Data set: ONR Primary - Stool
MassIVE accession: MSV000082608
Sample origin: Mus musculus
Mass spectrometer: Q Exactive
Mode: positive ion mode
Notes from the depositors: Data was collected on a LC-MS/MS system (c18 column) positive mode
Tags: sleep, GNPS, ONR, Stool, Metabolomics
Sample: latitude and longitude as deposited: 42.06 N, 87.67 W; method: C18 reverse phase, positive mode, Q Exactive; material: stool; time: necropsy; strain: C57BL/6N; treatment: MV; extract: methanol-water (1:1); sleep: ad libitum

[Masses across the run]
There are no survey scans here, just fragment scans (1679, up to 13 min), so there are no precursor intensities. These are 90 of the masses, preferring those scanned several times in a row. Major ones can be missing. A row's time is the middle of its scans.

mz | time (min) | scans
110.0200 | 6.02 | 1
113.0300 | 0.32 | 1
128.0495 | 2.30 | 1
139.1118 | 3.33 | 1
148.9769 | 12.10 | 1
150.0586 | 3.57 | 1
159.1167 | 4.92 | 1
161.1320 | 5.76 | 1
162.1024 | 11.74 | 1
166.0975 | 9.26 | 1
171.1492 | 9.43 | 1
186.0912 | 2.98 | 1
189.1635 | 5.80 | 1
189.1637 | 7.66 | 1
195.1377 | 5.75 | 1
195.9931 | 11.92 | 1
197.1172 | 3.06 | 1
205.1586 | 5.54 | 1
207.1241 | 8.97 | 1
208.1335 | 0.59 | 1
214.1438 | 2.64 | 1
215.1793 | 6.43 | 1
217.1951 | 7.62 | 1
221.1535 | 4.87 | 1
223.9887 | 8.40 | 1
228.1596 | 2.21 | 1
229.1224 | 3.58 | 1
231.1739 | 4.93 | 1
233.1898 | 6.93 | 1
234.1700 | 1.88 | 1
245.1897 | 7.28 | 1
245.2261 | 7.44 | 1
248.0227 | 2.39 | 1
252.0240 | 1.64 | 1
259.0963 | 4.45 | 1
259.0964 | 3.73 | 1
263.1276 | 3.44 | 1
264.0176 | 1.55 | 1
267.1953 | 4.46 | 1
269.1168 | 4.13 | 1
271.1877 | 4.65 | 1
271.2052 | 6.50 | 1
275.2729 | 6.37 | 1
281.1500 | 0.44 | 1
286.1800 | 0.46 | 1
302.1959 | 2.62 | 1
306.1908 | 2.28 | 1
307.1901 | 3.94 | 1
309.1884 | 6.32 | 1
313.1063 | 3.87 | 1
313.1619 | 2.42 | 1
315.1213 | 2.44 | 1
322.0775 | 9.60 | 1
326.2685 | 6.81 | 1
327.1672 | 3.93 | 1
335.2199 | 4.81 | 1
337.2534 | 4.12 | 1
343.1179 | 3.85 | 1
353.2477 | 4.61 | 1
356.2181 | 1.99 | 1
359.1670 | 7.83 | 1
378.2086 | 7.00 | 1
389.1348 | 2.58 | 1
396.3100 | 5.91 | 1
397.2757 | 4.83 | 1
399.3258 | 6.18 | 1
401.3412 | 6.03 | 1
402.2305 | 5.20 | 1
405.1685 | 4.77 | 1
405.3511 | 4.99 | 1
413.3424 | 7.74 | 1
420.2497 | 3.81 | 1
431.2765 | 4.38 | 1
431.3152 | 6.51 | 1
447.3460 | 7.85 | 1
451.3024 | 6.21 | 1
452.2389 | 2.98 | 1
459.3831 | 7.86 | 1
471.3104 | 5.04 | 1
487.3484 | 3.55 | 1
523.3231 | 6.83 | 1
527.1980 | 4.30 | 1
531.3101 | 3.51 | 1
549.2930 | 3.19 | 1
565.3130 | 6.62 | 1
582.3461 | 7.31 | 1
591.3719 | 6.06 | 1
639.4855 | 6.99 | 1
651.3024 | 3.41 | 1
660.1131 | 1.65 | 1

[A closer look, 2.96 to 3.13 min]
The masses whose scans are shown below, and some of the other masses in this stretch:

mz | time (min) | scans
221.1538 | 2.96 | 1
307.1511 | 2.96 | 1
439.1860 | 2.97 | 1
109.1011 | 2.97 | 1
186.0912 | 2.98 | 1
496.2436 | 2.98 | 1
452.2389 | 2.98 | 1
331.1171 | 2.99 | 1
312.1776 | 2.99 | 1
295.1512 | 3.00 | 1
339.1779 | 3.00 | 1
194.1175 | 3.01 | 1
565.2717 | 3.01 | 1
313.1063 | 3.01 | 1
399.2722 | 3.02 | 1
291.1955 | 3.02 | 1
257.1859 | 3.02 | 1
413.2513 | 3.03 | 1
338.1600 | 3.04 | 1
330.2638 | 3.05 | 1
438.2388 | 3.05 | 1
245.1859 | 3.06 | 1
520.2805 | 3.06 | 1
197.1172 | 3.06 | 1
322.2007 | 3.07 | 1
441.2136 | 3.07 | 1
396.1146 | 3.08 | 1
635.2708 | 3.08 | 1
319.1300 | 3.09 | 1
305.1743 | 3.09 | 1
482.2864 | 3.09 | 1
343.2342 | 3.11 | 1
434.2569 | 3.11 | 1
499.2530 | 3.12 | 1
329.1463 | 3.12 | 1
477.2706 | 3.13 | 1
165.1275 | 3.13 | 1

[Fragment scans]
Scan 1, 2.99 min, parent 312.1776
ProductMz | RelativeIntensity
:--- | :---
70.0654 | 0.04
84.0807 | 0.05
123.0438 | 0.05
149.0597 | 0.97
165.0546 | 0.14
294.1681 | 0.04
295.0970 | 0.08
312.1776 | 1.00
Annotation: Best ion formula, uncertain: C14H27NNaO5+. Another ion of the same compound would help confirm this. Estimated probability 0.68.
Assigned peaks: 70.0654 C4H8N+; 84.0807 C5H10N+; 123.0438 C7H7O2+; 149.0597 C9H9O2+; 165.0546 C9H9O3+; 294.1681 C14H25NNaO4+ loss of H2O; 312.1776 C14H27NNaO5+ precursor

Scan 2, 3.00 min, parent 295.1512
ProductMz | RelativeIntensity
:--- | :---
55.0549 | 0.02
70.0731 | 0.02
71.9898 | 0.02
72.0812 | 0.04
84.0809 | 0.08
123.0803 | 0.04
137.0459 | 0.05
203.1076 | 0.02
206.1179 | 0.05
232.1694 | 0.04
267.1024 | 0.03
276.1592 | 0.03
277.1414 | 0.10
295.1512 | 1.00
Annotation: Mass differences fit H2O to 277.1414. Fragments with one fitting formula: 137.0459 C5H5N4O+, 123.0803 C8H11O+, 84.0809 C5H10N+, 72.0812 C4H10N+, 55.0549 C4H7+. Commonly read as 84.0809 (lysine or pipecolate immonium), though other structures fit. Candidate ion formulas, none certain: C12H19N6O3+ 0.41. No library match.

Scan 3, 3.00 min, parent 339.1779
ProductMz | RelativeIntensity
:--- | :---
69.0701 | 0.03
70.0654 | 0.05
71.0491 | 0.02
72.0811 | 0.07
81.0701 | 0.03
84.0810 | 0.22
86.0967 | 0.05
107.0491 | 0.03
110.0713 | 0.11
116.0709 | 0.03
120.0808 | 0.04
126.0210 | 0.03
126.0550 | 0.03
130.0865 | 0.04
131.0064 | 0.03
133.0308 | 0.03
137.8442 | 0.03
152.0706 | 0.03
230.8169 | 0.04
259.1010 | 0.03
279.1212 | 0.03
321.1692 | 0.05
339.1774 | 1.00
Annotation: Candidate ion formulas, none certain: C12H28N4O5P+ 0.51. If right, neutral C12H27N4O5P, [M+H]+. Assuming C12H28N4O5P+: fragments: 321.1692 C12H26N4O4P+, 279.1212 C9H20N4O4P+, 152.0706 C8H10NO2+, 130.0865 C6H12NO2+, 126.0550 C6H8NO2+, 120.0808 C8H10N+, 116.0709 C5H10NO2+, 110.0713 C5H8N3+, 86.0967 C5H12N+, 84.0810 C5H10N+, 81.0701 C6H9+, 72.0811 C4H10N+, 71.0491 C4H7O+, 70.0654 C4H8N+, 69.0701 C5H9+. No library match.

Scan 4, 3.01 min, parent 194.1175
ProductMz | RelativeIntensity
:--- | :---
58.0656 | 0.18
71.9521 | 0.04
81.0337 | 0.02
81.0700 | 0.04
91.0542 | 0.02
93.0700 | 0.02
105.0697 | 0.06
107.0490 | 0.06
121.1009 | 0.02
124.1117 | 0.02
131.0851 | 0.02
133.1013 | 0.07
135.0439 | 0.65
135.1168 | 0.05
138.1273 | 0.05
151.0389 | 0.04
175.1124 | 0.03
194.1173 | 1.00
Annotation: Tentatively (4-carboxyphenyl)methyl-trimethylazanium, C[N+](C)(C)Cc1ccc(C(=O)O)cc1 or a related isomer (C11H16NO2, [M]+). Estimated probability 0.51.
Assigned peaks: 58.0656 C3H8N+; 81.0700 C6H9+; 105.0697 C8H9+ loss of C3H7NO2; 107.0490 C7H7O+ loss of C4H9NO; 133.1013 C10H13+ loss of CH3NO2; 135.0439 C8H7O2+ loss of C3H9N; 135.1168 C10H15+ loss of CHNO2; 138.1273 C9H16N+ loss of C2O2; 194.1173 C11H16NO2+ precursor
Ranked candidates for C11H16NO2 [M]+: (4-carboxyphenyl)methyl-trimethylazanium, C[N+](C)(C)Cc1ccc(C(=O)O)cc1 (0.46); (3-carboxyphenyl)methyl-trimethylazanium, C[N+](C)(C)Cc1cccc(C(=O)O)c1 (0.06); other (0.48)

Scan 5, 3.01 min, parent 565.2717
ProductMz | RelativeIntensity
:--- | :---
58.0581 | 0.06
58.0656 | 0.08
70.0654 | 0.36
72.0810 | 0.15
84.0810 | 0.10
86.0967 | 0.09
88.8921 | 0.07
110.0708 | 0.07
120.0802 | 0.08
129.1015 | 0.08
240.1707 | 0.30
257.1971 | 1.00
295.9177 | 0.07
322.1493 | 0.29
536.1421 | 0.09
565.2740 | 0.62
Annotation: Fragments with one fitting formula: 120.0802 C8H10N+, 110.0708 C5H8N3+, 86.0967 C5H12N+, 84.0810 C5H10N+, 72.0810 C4H10N+, 70.0654 C4H8N+, 58.0656 C3H8N+. Commonly read as 70.0654 (proline immonium), though other structures fit. Candidate ion formulas, none certain: C23H41N4O12+ 0.17. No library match.

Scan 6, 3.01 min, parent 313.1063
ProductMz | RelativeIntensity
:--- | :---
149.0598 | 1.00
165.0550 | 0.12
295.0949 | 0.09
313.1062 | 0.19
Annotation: Ion C18H17O5+, likely [M+H]+ of C18H16O5; structure open. Estimated probability 0.72.
Assigned peaks: 149.0598 C9H9O2+; 165.0550 C9H9O3+; 313.1062 C18H17O5+ precursor

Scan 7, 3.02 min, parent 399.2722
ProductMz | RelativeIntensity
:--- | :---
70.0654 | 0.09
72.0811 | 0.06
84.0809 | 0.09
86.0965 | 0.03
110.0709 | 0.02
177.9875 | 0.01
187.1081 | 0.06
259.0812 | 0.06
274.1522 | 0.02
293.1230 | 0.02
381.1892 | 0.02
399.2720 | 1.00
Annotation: Fragments with one fitting formula: 110.0709 C5H8N3+, 86.0965 C5H12N+, 84.0809 C5H10N+, 72.0811 C4H10N+, 70.0654 C4H8N+. Commonly read as 110.0709 (histidine immonium), 86.0965 (leucine or isoleucine immonium), 84.0809 (lysine or pipecolate immonium), though other structures fit. Formula: undetermined. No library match.

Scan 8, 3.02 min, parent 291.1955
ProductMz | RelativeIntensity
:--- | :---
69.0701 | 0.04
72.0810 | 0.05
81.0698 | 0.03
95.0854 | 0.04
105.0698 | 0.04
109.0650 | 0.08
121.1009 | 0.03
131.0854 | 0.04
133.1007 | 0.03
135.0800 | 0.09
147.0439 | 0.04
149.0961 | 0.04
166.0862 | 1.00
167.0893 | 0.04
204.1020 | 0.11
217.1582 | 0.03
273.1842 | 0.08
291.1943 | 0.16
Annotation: The ion is C18H27O3+. This scan alone may not settle the call. Much of the strong signal is not assigned to this ion.

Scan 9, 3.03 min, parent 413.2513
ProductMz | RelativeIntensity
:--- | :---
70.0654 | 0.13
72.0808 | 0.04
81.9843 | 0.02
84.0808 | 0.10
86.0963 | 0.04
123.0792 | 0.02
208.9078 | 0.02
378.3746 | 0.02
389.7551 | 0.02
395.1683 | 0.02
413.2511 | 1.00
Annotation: Fragments with one fitting formula: 86.0963 C5H12N+, 84.0808 C5H10N+, 72.0808 C4H10N+, 70.0654 C4H8N+. Commonly read as 86.0963 (leucine or isoleucine immonium), 84.0808 (lysine or pipecolate immonium), 70.0654 (proline immonium), though other structures fit. Formula: undetermined. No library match.

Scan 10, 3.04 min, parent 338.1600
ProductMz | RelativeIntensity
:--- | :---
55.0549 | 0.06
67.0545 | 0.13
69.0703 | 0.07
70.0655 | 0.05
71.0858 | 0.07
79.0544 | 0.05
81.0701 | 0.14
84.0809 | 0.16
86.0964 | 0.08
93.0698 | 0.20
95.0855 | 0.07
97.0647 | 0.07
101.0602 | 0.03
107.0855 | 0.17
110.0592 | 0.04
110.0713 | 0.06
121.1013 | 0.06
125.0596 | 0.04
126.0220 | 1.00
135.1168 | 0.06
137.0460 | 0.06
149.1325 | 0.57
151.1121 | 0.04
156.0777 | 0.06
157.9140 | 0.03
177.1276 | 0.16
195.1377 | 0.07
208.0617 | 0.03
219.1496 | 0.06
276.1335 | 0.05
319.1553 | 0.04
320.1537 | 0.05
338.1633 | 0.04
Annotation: Best ion formula, uncertain: C17H24NO6+. The call may need more than this one scan. Estimated probability 0.56.
Assigned peaks: 55.0549 C4H7+; 67.0545 C5H7+; 69.0703 C5H9+; 70.0655 C4H8N+; 71.0858 C5H11+; 79.0544 C6H7+; 81.0701 C6H9+; 84.0809 C5H10N+; 86.0964 C5H12N+; 93.0698 C7H9+; 95.0855 C7H11+; 97.0647 C6H9O+; 107.0855 C8H11+; 110.0592 C6H8NO+; 121.1013 C9H13+; 125.0596 C7H9O2+; 135.1168 C10H15+; 149.1325 C11H17+; 151.1121 C10H15O+; 177.1276 C12H17O+; 195.1377 C12H19O2+; 338.1633 C17H24NO6+ precursor

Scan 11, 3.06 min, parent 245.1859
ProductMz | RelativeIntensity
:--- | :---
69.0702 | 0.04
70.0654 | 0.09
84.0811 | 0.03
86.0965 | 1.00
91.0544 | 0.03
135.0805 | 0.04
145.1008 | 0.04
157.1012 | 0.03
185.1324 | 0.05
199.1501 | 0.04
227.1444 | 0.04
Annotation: Tentatively H-Leu-Ile-OH, CCC(C)C(NC(=O)C(N)CC(C)C)C(=O)O or a related isomer (C12H24N2O3, [M+H]+). Estimated probability 0.56.
Assigned peaks: 70.0654 C4H8N+; 86.0965 C5H12N+

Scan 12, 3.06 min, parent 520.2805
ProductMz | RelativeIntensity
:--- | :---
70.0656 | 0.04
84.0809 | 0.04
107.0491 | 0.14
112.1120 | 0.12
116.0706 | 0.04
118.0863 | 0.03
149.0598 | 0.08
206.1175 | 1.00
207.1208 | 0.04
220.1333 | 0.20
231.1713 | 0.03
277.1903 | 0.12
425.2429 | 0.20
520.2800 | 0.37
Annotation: Best ion formula, uncertain: C30H38N3O5+. This scan alone may not settle the call. Estimated probability 0.84.
Assigned peaks: 107.0491 C7H7O+; 112.1120 C7H14N+; 116.0706 C5H10NO2+; 149.0598 C9H9O2+; 206.1175 C12H16NO2+; 220.1333 C13H18NO2+; 277.1903 C16H25N2O2+; 425.2429 C25H33N2O4+ loss of C5H5NO; 520.2800 C30H38N3O5+ precursor

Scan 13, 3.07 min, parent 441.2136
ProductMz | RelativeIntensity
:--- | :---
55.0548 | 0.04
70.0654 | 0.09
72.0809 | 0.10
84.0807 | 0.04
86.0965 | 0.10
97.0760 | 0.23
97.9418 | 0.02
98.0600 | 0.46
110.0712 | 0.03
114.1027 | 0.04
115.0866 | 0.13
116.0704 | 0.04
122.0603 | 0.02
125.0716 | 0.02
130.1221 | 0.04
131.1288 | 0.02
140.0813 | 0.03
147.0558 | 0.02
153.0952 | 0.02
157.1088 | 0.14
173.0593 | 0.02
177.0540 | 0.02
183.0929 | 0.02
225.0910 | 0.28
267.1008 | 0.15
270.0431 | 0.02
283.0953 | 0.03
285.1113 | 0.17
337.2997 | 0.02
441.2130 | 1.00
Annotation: Ion C23H29N4O5+, likely [M+H]+ of C23H28N4O5; structure open. Estimated probability 0.76.
Assigned peaks: 55.0548 C4H7+; 70.0654 C4H8N+; 72.0809 C4H10N+; 84.0807 C5H10N+; 86.0965 C5H12N+; 97.0760 C5H9N2+; 98.0600 C5H8NO+; 110.0712 C5H8N3+; 114.1027 C5H12N3+; 115.0866 C5H11N2O+; 116.0704 C5H10NO2+; 122.0603 C7H8NO+; 125.0716 C6H9N2O+; 130.1221 C7H16NO+; 131.1288 C5H15N4+; 140.0813 C6H10N3O+; 157.1088 C6H13N4O+; 173.0593 C11H9O2+; 177.0540 C10H9O3+; 225.0910 C15H13O2+; 267.1008 C17H15O3+; 285.1113 C17H17O4+; 441.2130 C23H29N4O5+ precursor
Ranked candidates for C23H28N4O5 [M+H]+: N=C(N)NCCCCNC(=O)C1c2cc(CCC(=O)O)ccc2OC1c1ccc(O)cc1 (in silico) (0.13); N=C(N)NCCCCNC(=O)C1C(c2ccc(O)cc2)C(C(=O)O)C1c1ccc(O)cc1 (in silico) (0.03); other (0.84)

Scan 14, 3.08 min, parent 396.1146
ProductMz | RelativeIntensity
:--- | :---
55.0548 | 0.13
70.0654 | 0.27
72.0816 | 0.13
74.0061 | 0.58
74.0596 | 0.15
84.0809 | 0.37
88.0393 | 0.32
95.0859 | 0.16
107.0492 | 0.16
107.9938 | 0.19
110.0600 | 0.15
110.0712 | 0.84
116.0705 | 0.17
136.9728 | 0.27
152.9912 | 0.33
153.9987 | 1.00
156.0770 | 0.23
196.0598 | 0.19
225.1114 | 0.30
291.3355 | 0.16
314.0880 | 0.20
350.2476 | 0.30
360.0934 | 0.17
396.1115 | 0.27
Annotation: Mass differences fit 2 H2O to 360.0934. Fragments with one fitting formula: 116.0705 C5H10NO2+, 110.0712 C5H8N3+, 110.0600 C6H8NO+, 107.0492 C7H7O+, 95.0859 C7H11+, 88.0393 C3H6NO2+, 84.0809 C5H10N+, 74.0596 C3H8NO+, 70.0654 C4H8N+, 55.0548 C4H7+. Commonly read as 110.0712 (histidine immonium), 84.0809 (lysine or pipecolate immonium), 70.0654 (proline immonium), though other structures fit. Formula: undetermined. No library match.

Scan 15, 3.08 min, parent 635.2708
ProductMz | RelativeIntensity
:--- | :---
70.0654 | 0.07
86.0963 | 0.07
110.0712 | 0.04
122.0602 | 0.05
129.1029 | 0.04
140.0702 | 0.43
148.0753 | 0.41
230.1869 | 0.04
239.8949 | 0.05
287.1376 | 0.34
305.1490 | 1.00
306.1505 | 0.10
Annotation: Best ion formula, uncertain: C31H41N2O12+. The selected precursor is its M+2 isotope peak. Estimated probability 0.65.

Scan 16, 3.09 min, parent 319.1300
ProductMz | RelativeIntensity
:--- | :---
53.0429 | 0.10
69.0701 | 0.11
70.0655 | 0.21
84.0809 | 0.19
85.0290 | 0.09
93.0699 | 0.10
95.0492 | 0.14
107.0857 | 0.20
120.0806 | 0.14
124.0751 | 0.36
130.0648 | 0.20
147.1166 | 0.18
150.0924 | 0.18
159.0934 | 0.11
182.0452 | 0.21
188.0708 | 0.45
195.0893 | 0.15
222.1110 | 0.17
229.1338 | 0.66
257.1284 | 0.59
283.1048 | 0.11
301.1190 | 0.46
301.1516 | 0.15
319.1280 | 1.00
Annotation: Mass differences fit H2O to 301.1190. Fragments with one fitting formula: 147.1166 C11H15+, 130.0648 C9H8N+, 120.0806 C8H10N+, 107.0857 C8H11+, 95.0492 C6H7O+, 93.0699 C7H9+, 85.0290 C4H5O2+, 84.0809 C5H10N+, 70.0655 C4H8N+, 69.0701 C5H9+. Commonly read as 130.0648 (indole methylene), 120.0806 (phenylalanine immonium), 84.0809 (lysine or pipecolate immonium), though other structures fit. Formula: undetermined. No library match.

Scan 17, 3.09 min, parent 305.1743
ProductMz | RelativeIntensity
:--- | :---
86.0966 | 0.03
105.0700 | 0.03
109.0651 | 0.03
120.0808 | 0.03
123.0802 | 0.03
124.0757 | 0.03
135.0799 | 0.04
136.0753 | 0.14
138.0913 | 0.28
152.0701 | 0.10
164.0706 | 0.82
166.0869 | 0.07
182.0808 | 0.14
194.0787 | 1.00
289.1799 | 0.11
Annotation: The ion is C18H25O4+. Another ion of the same compound would help confirm this. Much of the strong signal is not assigned to this ion.

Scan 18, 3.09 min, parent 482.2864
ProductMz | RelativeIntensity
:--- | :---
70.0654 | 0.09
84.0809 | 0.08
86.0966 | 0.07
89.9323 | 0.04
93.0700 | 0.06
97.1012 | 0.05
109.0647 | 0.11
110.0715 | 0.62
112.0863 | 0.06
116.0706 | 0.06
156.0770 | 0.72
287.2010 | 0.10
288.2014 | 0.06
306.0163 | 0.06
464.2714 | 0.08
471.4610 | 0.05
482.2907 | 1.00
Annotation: Fragments with one fitting formula: 116.0706 C5H10NO2+, 112.0863 C5H10N3+, 110.0715 C5H8N3+, 109.0647 C7H9O+, 97.1012 C7H13+, 93.0700 C7H9+, 86.0966 C5H12N+, 84.0809 C5H10N+, 70.0654 C4H8N+. Commonly read as 110.0715 (histidine immonium), though other structures fit. Candidate ion formulas, none certain: C24H40N3O7+ 0.20. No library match.

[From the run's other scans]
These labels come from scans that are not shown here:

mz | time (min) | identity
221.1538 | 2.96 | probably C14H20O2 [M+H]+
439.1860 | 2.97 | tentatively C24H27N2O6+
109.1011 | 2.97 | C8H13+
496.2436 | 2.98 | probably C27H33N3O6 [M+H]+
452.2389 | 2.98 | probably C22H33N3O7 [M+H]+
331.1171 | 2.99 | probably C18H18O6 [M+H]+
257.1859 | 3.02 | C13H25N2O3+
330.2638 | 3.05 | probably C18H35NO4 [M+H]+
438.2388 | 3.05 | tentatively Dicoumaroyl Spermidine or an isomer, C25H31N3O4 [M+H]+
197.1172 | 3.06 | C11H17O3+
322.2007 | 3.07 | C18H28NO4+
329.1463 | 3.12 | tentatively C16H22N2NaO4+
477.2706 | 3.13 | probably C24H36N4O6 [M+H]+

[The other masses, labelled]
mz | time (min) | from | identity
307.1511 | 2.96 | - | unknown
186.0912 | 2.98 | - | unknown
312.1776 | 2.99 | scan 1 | tentatively C14H27NNaO5+
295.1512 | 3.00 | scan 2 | unknown
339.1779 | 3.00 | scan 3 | unknown
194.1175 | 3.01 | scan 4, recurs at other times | tentatively (4-carboxyphenyl)methyl-trimethylazanium or an isomer, C11H16NO2 [M]+, usually a lab contaminant (perhaps background, or a peak's tail)
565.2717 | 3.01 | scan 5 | unknown
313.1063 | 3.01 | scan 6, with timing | probably [M+H-H2O]+ of the molecule that gives 331.1171 (C18H18O6)
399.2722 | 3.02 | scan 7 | unknown
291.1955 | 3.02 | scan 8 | probably C18H27O3+ (the spectrum may be mixed)
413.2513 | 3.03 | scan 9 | unknown
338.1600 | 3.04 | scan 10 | tentatively C17H24NO6+
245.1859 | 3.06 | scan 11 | tentatively H-Leu-Ile-OH or an isomer, C12H24N2O3 [M+H]+
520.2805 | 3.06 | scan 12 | tentatively C30H38N3O5+
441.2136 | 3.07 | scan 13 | probably C23H28N4O5 [M+H]+
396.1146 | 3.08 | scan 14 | unknown
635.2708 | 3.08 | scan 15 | perhaps an isotope peak of C31H41N2O12+
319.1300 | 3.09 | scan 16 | unknown
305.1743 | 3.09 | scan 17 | probably C18H25O4+ (the spectrum may be mixed)
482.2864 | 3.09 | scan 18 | unknown
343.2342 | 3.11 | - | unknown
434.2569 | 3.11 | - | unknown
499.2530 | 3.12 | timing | probably [M+Na]+ of the molecule that gives 477.2706 (C24H36N4O6)
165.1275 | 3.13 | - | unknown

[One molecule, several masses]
- At 2.99 min, 2 masses probably come from one molecule, C18H18O6: 331.1171 [M+H]+ and 313.1063 [M+H-H2O]+.
- At 3.13 min, 2 masses probably come from one molecule, C24H36N4O6: 477.2706 [M+H]+ and 499.2530 [M+Na]+.